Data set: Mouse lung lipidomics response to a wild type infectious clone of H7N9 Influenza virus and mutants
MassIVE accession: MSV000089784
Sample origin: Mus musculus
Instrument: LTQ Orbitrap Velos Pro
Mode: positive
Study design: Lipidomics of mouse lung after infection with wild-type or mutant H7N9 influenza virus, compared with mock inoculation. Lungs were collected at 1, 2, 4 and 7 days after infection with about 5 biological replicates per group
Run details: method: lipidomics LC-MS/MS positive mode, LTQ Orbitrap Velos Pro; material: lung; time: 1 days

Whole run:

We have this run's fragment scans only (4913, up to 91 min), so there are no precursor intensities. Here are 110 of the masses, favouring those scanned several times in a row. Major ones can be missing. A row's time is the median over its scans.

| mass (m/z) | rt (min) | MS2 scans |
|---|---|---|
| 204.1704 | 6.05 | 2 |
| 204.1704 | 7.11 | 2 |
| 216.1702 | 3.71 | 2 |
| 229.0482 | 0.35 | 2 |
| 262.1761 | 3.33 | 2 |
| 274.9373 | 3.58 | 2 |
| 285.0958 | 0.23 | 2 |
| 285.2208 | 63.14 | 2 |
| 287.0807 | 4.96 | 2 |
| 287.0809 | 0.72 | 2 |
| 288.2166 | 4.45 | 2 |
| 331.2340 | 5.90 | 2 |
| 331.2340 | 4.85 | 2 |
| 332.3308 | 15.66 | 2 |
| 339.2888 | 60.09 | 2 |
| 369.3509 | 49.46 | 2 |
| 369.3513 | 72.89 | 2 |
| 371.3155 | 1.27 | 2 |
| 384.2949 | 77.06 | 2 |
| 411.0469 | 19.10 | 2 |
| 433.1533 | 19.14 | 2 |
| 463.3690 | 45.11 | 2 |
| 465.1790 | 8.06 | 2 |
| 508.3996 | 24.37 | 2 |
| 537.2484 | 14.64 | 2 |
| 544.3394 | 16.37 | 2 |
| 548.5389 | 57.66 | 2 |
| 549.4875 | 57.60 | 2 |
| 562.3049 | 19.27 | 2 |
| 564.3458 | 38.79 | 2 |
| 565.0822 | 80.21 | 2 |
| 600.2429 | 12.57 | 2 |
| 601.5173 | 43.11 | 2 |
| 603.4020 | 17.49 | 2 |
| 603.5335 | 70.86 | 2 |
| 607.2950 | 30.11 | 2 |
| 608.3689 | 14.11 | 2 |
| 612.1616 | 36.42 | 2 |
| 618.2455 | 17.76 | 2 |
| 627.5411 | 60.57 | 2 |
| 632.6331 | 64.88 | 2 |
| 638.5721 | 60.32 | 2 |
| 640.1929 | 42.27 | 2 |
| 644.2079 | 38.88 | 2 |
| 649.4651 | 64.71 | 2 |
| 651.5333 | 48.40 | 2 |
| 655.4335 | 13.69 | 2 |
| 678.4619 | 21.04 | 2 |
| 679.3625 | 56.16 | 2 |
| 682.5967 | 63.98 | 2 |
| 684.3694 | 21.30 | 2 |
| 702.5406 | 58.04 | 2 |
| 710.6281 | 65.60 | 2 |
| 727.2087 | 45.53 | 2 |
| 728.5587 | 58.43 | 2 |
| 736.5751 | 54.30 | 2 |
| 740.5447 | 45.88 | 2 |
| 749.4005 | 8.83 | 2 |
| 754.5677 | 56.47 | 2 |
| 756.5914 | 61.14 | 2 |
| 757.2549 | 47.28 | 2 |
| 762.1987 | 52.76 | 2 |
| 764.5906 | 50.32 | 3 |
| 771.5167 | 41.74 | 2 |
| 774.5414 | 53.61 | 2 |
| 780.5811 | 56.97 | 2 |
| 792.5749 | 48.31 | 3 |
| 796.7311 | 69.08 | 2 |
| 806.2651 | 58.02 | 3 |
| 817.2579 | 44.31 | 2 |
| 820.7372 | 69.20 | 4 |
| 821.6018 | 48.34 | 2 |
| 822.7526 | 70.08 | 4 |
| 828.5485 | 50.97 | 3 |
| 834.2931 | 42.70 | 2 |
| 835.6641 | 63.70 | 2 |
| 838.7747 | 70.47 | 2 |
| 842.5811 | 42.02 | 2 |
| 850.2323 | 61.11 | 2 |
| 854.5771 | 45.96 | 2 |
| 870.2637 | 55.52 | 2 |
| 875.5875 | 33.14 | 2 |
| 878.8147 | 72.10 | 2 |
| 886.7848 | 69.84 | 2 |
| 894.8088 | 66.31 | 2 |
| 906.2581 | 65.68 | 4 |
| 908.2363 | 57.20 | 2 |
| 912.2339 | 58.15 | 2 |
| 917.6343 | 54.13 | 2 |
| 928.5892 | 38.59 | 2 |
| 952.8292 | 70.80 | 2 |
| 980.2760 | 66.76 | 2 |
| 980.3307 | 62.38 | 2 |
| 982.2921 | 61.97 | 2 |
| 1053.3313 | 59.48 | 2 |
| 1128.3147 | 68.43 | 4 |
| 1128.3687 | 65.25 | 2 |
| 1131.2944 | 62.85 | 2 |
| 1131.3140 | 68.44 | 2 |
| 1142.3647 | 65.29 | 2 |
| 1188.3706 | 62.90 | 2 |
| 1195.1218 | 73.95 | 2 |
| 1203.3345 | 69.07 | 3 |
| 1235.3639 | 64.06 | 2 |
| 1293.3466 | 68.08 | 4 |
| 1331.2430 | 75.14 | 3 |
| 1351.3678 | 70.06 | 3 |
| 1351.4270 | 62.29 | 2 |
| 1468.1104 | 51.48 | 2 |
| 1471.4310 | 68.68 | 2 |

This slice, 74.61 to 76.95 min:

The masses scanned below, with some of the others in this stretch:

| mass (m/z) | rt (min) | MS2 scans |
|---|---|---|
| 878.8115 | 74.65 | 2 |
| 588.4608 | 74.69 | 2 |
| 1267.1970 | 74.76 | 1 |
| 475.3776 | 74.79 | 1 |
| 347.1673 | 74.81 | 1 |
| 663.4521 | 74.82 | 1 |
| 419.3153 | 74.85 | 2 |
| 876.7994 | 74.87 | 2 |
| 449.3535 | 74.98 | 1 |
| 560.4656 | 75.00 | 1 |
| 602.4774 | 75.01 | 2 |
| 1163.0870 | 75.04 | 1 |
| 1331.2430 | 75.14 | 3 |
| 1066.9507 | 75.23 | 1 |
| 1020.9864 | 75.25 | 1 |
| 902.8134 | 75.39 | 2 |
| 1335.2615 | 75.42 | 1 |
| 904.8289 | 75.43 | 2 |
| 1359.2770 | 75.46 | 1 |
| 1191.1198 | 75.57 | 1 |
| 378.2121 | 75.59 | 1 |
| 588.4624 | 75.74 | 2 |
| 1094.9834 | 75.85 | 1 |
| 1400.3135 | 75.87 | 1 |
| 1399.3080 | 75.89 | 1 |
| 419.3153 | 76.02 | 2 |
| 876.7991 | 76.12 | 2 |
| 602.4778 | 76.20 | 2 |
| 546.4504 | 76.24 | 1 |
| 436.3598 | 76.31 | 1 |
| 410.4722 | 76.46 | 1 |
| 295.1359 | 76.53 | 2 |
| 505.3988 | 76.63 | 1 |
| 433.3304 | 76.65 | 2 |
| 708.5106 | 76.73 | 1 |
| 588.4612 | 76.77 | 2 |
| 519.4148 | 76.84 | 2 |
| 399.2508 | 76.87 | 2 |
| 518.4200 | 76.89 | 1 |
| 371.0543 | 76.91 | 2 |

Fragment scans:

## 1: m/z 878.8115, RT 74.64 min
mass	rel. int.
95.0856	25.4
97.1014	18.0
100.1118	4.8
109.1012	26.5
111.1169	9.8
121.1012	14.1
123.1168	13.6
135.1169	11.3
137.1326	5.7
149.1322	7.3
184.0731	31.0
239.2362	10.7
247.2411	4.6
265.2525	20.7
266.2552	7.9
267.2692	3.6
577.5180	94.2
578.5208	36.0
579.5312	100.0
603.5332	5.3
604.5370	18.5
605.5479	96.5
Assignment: Lipid: TG 52:1 (C55H104O6, [M+NH4]+). Sum composition; the individual chains are not resolved.
Assigned peaks:
- 95.0856 = C7H11+
- 97.1014 = C7H13+
- 100.1118 = C6H14N+
- 109.1012 = C8H13+
- 111.1169 = C8H15+
- 121.1012 = C9H13+
- 123.1168 = C9H15+
- 135.1169 = C10H15+
- 137.1326 = C10H17+
- 149.1322 = C11H17+
- 239.2362 = C16H31O+
- 247.2411 = C18H31+
- 265.2525 = C18H33O+
- 577.5180 = C37H69O4+
- 605.5479 = C39H73O4+

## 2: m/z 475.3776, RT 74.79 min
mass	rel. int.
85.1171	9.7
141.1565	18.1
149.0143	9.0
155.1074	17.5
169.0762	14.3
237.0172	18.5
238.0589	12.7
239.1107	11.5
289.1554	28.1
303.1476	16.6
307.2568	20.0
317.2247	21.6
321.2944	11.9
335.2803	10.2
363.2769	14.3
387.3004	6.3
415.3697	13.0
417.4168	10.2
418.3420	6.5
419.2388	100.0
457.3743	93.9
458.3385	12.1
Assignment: Ion formula probably C30H51O4+. Much of the strong signal is not assigned to this ion.

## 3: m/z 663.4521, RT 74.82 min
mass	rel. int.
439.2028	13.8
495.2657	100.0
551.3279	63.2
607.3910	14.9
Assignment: Neutral formula C42H63O4P ([M+H]+); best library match Tris(2,4-di-tert-butylphenyl)phosphate, SMILES CC(C)(C)c1ccc(OP(=O)(Oc2ccc(C(C)(C)C)cc2C(C)(C)C)Oc2ccc(C(C)(C)C)cc2C(C)(C)C)c(C(C)(C)C)c1. Compound class: Organic phosphoric acids and derivatives.
Assigned peaks:
- 439.2028 = C26H32O4P+
- 495.2657 = C30H40O4P+
- 551.3279 = C34H48O4P+
- 607.3910 = C38H56O4P+ (loss of C4H8)

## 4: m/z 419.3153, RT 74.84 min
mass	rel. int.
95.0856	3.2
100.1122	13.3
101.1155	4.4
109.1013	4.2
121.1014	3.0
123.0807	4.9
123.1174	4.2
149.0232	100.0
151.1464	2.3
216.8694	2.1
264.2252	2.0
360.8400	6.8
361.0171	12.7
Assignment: Ion C26H43O4+, likely [M+H]+ of C26H42O4; structure open. Class: Benzene and substituted derivatives.
Assigned peaks:
- 109.1013 = C8H13+
- 123.0807 = C8H11O+
- 123.1174 = C9H15+
- 149.0232 = C8H5O3+

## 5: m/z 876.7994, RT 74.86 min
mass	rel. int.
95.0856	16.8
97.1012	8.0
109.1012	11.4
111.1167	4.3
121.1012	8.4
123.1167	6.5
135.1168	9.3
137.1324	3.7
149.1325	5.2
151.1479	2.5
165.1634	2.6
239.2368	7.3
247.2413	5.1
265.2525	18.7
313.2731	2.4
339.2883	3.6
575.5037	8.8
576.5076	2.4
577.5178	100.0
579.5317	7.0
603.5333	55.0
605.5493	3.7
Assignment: [M+NH4]+ of TG 52:2, C55H102O6 (rule-based lipid annotation).
Assigned peaks:
- 95.0856 = C7H11+
- 97.1012 = C7H13+
- 109.1012 = C8H13+
- 111.1167 = C8H15+
- 121.1012 = C9H13+
- 123.1167 = C9H15+
- 135.1168 = C10H15+
- 149.1325 = C11H17+
- 239.2368 = C16H31O+
- 247.2413 = C18H31+
- 265.2525 = C18H33O+
- 575.5037 = C37H67O4+
- 577.5178 = C37H69O4+
- 603.5333 = C39H71O4+

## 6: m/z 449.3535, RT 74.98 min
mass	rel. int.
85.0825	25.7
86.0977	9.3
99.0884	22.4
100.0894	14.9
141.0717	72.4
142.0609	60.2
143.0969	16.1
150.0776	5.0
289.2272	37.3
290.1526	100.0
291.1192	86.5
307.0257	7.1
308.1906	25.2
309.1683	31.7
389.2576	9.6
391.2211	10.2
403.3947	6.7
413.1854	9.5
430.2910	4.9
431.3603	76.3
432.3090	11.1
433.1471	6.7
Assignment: Fragments with one fitting formula: 150.0776 C6H8N5+, 142.0609 C5H8N3O2+. No confident formula. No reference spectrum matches.

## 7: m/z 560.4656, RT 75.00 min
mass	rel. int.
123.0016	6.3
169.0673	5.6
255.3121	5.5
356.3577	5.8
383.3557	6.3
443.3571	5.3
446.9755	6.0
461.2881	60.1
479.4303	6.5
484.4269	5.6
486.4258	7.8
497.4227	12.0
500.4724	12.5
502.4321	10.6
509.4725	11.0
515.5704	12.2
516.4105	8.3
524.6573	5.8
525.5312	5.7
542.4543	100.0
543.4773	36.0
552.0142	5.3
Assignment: Composition C35H62NO4+; not identified further. A better scan would help confirm this.

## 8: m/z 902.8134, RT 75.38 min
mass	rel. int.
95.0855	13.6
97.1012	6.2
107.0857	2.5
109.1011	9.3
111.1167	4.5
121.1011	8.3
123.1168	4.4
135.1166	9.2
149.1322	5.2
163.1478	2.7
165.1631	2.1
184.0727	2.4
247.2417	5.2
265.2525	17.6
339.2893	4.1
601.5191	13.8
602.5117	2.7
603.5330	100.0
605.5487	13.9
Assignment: [M+NH4]+ of TG 54:3, C57H104O6 (rule-based lipid annotation).
Assigned peaks:
- 95.0855 = C7H11+
- 97.1012 = C7H13+
- 109.1011 = C8H13+
- 111.1167 = C8H15+
- 121.1011 = C9H13+
- 123.1168 = C9H15+
- 135.1166 = C10H15+
- 149.1322 = C11H17+
- 247.2417 = C18H31+
- 265.2525 = C18H33O+
- 339.2893 = C21H39O3+
- 601.5191 = C39H69O4+
- 603.5330 = C39H71O4+
- 605.5487 = C39H73O4+

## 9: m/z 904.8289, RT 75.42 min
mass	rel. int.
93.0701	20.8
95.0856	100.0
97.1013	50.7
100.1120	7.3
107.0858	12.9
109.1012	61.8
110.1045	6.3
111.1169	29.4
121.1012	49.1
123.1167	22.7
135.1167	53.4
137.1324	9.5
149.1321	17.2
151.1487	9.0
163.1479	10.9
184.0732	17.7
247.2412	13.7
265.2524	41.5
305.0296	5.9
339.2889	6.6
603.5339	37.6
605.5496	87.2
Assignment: Level 3: TG 54:2 | C57H106O6 | [M+NH4]+.
Assigned peaks:
- 93.0701 = C7H9+
- 95.0856 = C7H11+
- 97.1013 = C7H13+
- 100.1120 = C6H14N+
- 107.0858 = C8H11+
- 109.1012 = C8H13+
- 111.1169 = C8H15+
- 121.1012 = C9H13+
- 123.1167 = C9H15+
- 135.1167 = C10H15+
- 137.1324 = C10H17+
- 149.1321 = C11H17+
- 151.1487 = C11H19+
- 163.1479 = C12H19+
- 247.2412 = C18H31+
- 265.2524 = C18H33O+
- 339.2889 = C21H39O3+
- 603.5339 = C39H71O4+
- 605.5496 = C39H73O4+

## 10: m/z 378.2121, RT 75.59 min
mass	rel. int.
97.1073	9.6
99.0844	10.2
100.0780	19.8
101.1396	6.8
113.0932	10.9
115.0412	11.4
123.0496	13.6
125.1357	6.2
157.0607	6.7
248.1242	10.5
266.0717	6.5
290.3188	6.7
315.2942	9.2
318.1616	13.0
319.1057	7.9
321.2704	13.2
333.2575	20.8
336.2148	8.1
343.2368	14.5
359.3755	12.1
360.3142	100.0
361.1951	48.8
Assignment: Fragments with one fitting formula: 157.0607 C6H9N2O3+. No confident formula. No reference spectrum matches.

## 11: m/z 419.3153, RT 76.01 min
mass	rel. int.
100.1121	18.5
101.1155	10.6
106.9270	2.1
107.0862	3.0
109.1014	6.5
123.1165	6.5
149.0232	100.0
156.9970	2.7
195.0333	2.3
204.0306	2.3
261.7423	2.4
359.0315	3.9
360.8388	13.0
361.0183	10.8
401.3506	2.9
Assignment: Ion C26H43O4+, likely [M+H]+ of C26H42O4; structure open.
Assigned peaks:
- 109.1014 = C8H13+
- 123.1165 = C9H15+
- 149.0232 = C8H5O3+

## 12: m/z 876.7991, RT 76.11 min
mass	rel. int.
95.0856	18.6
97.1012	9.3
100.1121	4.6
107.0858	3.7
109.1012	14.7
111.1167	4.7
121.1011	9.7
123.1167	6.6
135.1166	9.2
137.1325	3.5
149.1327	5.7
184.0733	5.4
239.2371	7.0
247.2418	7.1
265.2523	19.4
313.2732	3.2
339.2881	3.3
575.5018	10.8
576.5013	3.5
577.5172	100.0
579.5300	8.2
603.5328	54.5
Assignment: triacylglycerol; TG 52:2; C55H102O6; [M+NH4]+.
Assigned peaks:
- 95.0856 = C7H11+
- 97.1012 = C7H13+
- 100.1121 = C6H14N+
- 109.1012 = C8H13+
- 111.1167 = C8H15+
- 121.1011 = C9H13+
- 123.1167 = C9H15+
- 135.1166 = C10H15+
- 149.1327 = C11H17+
- 239.2371 = C16H31O+
- 247.2418 = C18H31+
- 265.2523 = C18H33O+
- 575.5018 = C37H67O4+
- 577.5172 = C37H69O4+
- 603.5328 = C39H71O4+

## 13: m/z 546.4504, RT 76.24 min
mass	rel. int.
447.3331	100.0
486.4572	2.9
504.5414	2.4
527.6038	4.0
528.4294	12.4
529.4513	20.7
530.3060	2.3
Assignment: Candidate ion formulas, none certain: C34H60NO4+, score 0.60. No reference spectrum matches.

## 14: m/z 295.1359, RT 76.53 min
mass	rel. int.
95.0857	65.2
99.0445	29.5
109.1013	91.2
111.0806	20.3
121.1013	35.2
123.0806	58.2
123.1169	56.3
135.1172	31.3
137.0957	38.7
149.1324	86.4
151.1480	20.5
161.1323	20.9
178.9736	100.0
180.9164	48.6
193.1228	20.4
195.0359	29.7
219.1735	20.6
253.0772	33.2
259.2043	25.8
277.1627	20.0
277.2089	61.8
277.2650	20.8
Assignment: Reads as siloxane background ion. A better scan would help confirm this.

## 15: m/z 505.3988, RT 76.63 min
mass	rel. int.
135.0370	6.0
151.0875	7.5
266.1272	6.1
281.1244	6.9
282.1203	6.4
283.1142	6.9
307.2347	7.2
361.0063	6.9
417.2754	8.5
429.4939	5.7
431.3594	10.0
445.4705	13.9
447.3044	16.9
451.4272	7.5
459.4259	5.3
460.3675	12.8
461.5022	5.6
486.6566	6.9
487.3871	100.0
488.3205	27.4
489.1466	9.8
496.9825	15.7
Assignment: Ion formula probably C30H53N2O4+.

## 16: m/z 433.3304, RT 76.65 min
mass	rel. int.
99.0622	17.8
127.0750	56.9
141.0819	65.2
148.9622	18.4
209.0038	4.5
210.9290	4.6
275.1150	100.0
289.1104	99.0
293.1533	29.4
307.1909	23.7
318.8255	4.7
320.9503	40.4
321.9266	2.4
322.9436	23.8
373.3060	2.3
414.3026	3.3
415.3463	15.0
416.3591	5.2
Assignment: Ion formula probably C27H45O4+. Much of the strong signal is not assigned to this ion.

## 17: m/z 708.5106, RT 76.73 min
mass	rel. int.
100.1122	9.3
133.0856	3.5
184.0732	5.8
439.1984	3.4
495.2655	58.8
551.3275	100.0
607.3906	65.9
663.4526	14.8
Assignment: Mass differences fit C2H7N to 663.4526. Fragments with one fitting formula: 100.1122 C6H14N+. No confident formula. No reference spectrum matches.

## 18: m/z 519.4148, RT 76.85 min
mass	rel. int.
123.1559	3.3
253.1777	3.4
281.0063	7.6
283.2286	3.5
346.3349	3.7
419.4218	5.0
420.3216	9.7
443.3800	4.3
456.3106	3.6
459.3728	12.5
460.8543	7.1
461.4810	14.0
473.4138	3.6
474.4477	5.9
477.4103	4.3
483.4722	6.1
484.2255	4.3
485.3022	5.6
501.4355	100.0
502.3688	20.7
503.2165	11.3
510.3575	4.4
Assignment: Ion formula probably C31H55N2O4+. A better scan would help confirm this. Much of the strong signal is not assigned to this ion.

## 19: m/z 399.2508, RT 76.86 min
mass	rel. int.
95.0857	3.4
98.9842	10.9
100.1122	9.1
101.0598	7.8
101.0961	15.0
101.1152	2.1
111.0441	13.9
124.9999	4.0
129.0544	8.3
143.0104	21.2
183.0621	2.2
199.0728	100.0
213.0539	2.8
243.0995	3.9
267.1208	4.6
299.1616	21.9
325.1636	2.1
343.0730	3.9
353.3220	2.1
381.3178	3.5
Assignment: [M+H]+ of C18H39O7P. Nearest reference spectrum Tri(butoxyethyl)phosphate, CCCCOCCOP(=O)(OCCOCCCC)OCCOCCCC; the fit is partial, so an isomer is as likely. (Organic phosphoric acids and derivatives).
Assigned peaks:
- 98.9842 = H4O4P+
- 101.0961 = C6H13O+
- 124.9999 = C2H6O4P+
- 143.0104 = C2H8O5P+
- 199.0728 = C6H16O5P+
- 243.0995 = C8H20O6P+
- 299.1616 = C12H28O6P+

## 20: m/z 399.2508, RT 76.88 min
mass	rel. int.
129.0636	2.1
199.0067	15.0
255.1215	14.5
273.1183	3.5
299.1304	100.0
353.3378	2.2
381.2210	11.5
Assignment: Composition C18H40O7P+; not identified further. A better scan would help confirm this. Much of the strong signal is not assigned to this ion.

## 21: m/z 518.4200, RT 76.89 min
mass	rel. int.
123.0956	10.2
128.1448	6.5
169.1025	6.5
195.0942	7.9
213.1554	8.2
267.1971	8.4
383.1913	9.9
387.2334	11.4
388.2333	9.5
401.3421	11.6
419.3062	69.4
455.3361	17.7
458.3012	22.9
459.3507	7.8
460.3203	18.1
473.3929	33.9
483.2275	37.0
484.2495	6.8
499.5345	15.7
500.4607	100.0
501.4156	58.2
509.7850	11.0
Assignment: Ion formula probably C32H56NO4+.

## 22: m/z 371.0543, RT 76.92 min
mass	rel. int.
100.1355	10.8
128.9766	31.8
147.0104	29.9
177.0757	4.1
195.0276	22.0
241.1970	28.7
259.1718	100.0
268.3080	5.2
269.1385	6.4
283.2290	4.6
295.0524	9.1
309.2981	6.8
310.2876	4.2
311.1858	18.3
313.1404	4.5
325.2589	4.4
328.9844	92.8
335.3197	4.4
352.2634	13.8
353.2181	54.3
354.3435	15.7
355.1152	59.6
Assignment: Reads as metal adduct ion. A better scan would help confirm this.

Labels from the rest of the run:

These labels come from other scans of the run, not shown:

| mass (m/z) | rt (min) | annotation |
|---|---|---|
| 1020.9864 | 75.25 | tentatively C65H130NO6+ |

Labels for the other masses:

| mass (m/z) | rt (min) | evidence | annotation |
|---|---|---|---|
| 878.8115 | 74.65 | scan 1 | TG 52:1, C55H104O6 [M+NH4]+ |
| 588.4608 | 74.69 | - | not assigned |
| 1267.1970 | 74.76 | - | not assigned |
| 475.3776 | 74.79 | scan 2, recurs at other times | tentatively C30H51O4+ (the spectrum may be mixed) (perhaps background, or a peak's tail) |
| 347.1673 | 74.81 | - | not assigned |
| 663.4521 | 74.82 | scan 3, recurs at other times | putatively Tris(2,4-di-tert-butylphenyl)phosphate, C42H63O4P [M+H]+, usually a lab contaminant (perhaps background, or a peak's tail) |
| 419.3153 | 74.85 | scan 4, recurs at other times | probably C26H42O4 [M+H]+ (perhaps background, or a peak's tail) |
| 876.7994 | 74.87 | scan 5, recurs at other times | TG 52:2, C55H102O6 [M+NH4]+ (perhaps background, or a peak's tail) |
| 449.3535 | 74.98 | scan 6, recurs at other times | not assigned (perhaps background, or a peak's tail) |
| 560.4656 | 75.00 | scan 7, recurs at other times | probably C35H62NO4+ (perhaps background, or a peak's tail) |
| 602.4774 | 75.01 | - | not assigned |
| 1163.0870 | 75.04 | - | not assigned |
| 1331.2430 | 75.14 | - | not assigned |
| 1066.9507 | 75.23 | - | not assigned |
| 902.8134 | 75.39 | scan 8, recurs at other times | TG 54:3, C57H104O6 [M+NH4]+ (perhaps background, or a peak's tail) |
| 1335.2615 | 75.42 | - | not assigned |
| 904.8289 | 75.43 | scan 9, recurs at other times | TG 54:2, C57H106O6 [M+NH4]+ (perhaps background, or a peak's tail) |
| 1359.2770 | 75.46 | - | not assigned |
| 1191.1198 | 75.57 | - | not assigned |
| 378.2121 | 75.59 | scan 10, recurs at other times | not assigned (perhaps background, or a peak's tail) |
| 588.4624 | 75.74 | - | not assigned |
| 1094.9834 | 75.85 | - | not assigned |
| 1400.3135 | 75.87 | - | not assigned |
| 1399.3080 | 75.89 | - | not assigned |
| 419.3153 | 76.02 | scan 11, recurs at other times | probably C26H42O4 [M+H]+ (perhaps background, or a peak's tail) |
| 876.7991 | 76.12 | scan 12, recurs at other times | TG 52:2, C55H102O6 [M+NH4]+ (perhaps background, or a peak's tail) |
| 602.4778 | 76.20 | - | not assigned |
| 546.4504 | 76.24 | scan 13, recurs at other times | not assigned (perhaps background, or a peak's tail) |
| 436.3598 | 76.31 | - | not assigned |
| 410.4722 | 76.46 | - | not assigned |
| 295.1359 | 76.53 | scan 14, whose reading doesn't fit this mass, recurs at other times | not assigned (perhaps background, or a peak's tail) |
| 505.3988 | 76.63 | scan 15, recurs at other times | tentatively C30H53N2O4+ (perhaps background, or a peak's tail) |
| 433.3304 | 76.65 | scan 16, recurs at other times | tentatively C27H45O4+ (the spectrum may be mixed) (perhaps background, or a peak's tail) |
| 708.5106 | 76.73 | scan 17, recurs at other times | not assigned (perhaps background, or a peak's tail) |
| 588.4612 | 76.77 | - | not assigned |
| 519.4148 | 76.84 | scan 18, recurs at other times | tentatively C31H55N2O4+ (the spectrum may be mixed) (perhaps background, or a peak's tail) |
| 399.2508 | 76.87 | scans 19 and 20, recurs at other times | tentatively Tri(butoxyethyl)phosphate or an isomer, C18H39O7P [M+H]+, usually a lab contaminant (perhaps background, or a peak's tail) |
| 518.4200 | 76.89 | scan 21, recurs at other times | tentatively C32H56NO4+ (perhaps background, or a peak's tail) |
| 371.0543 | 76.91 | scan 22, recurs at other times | probably a metal adduct ion (perhaps background, or a peak's tail) |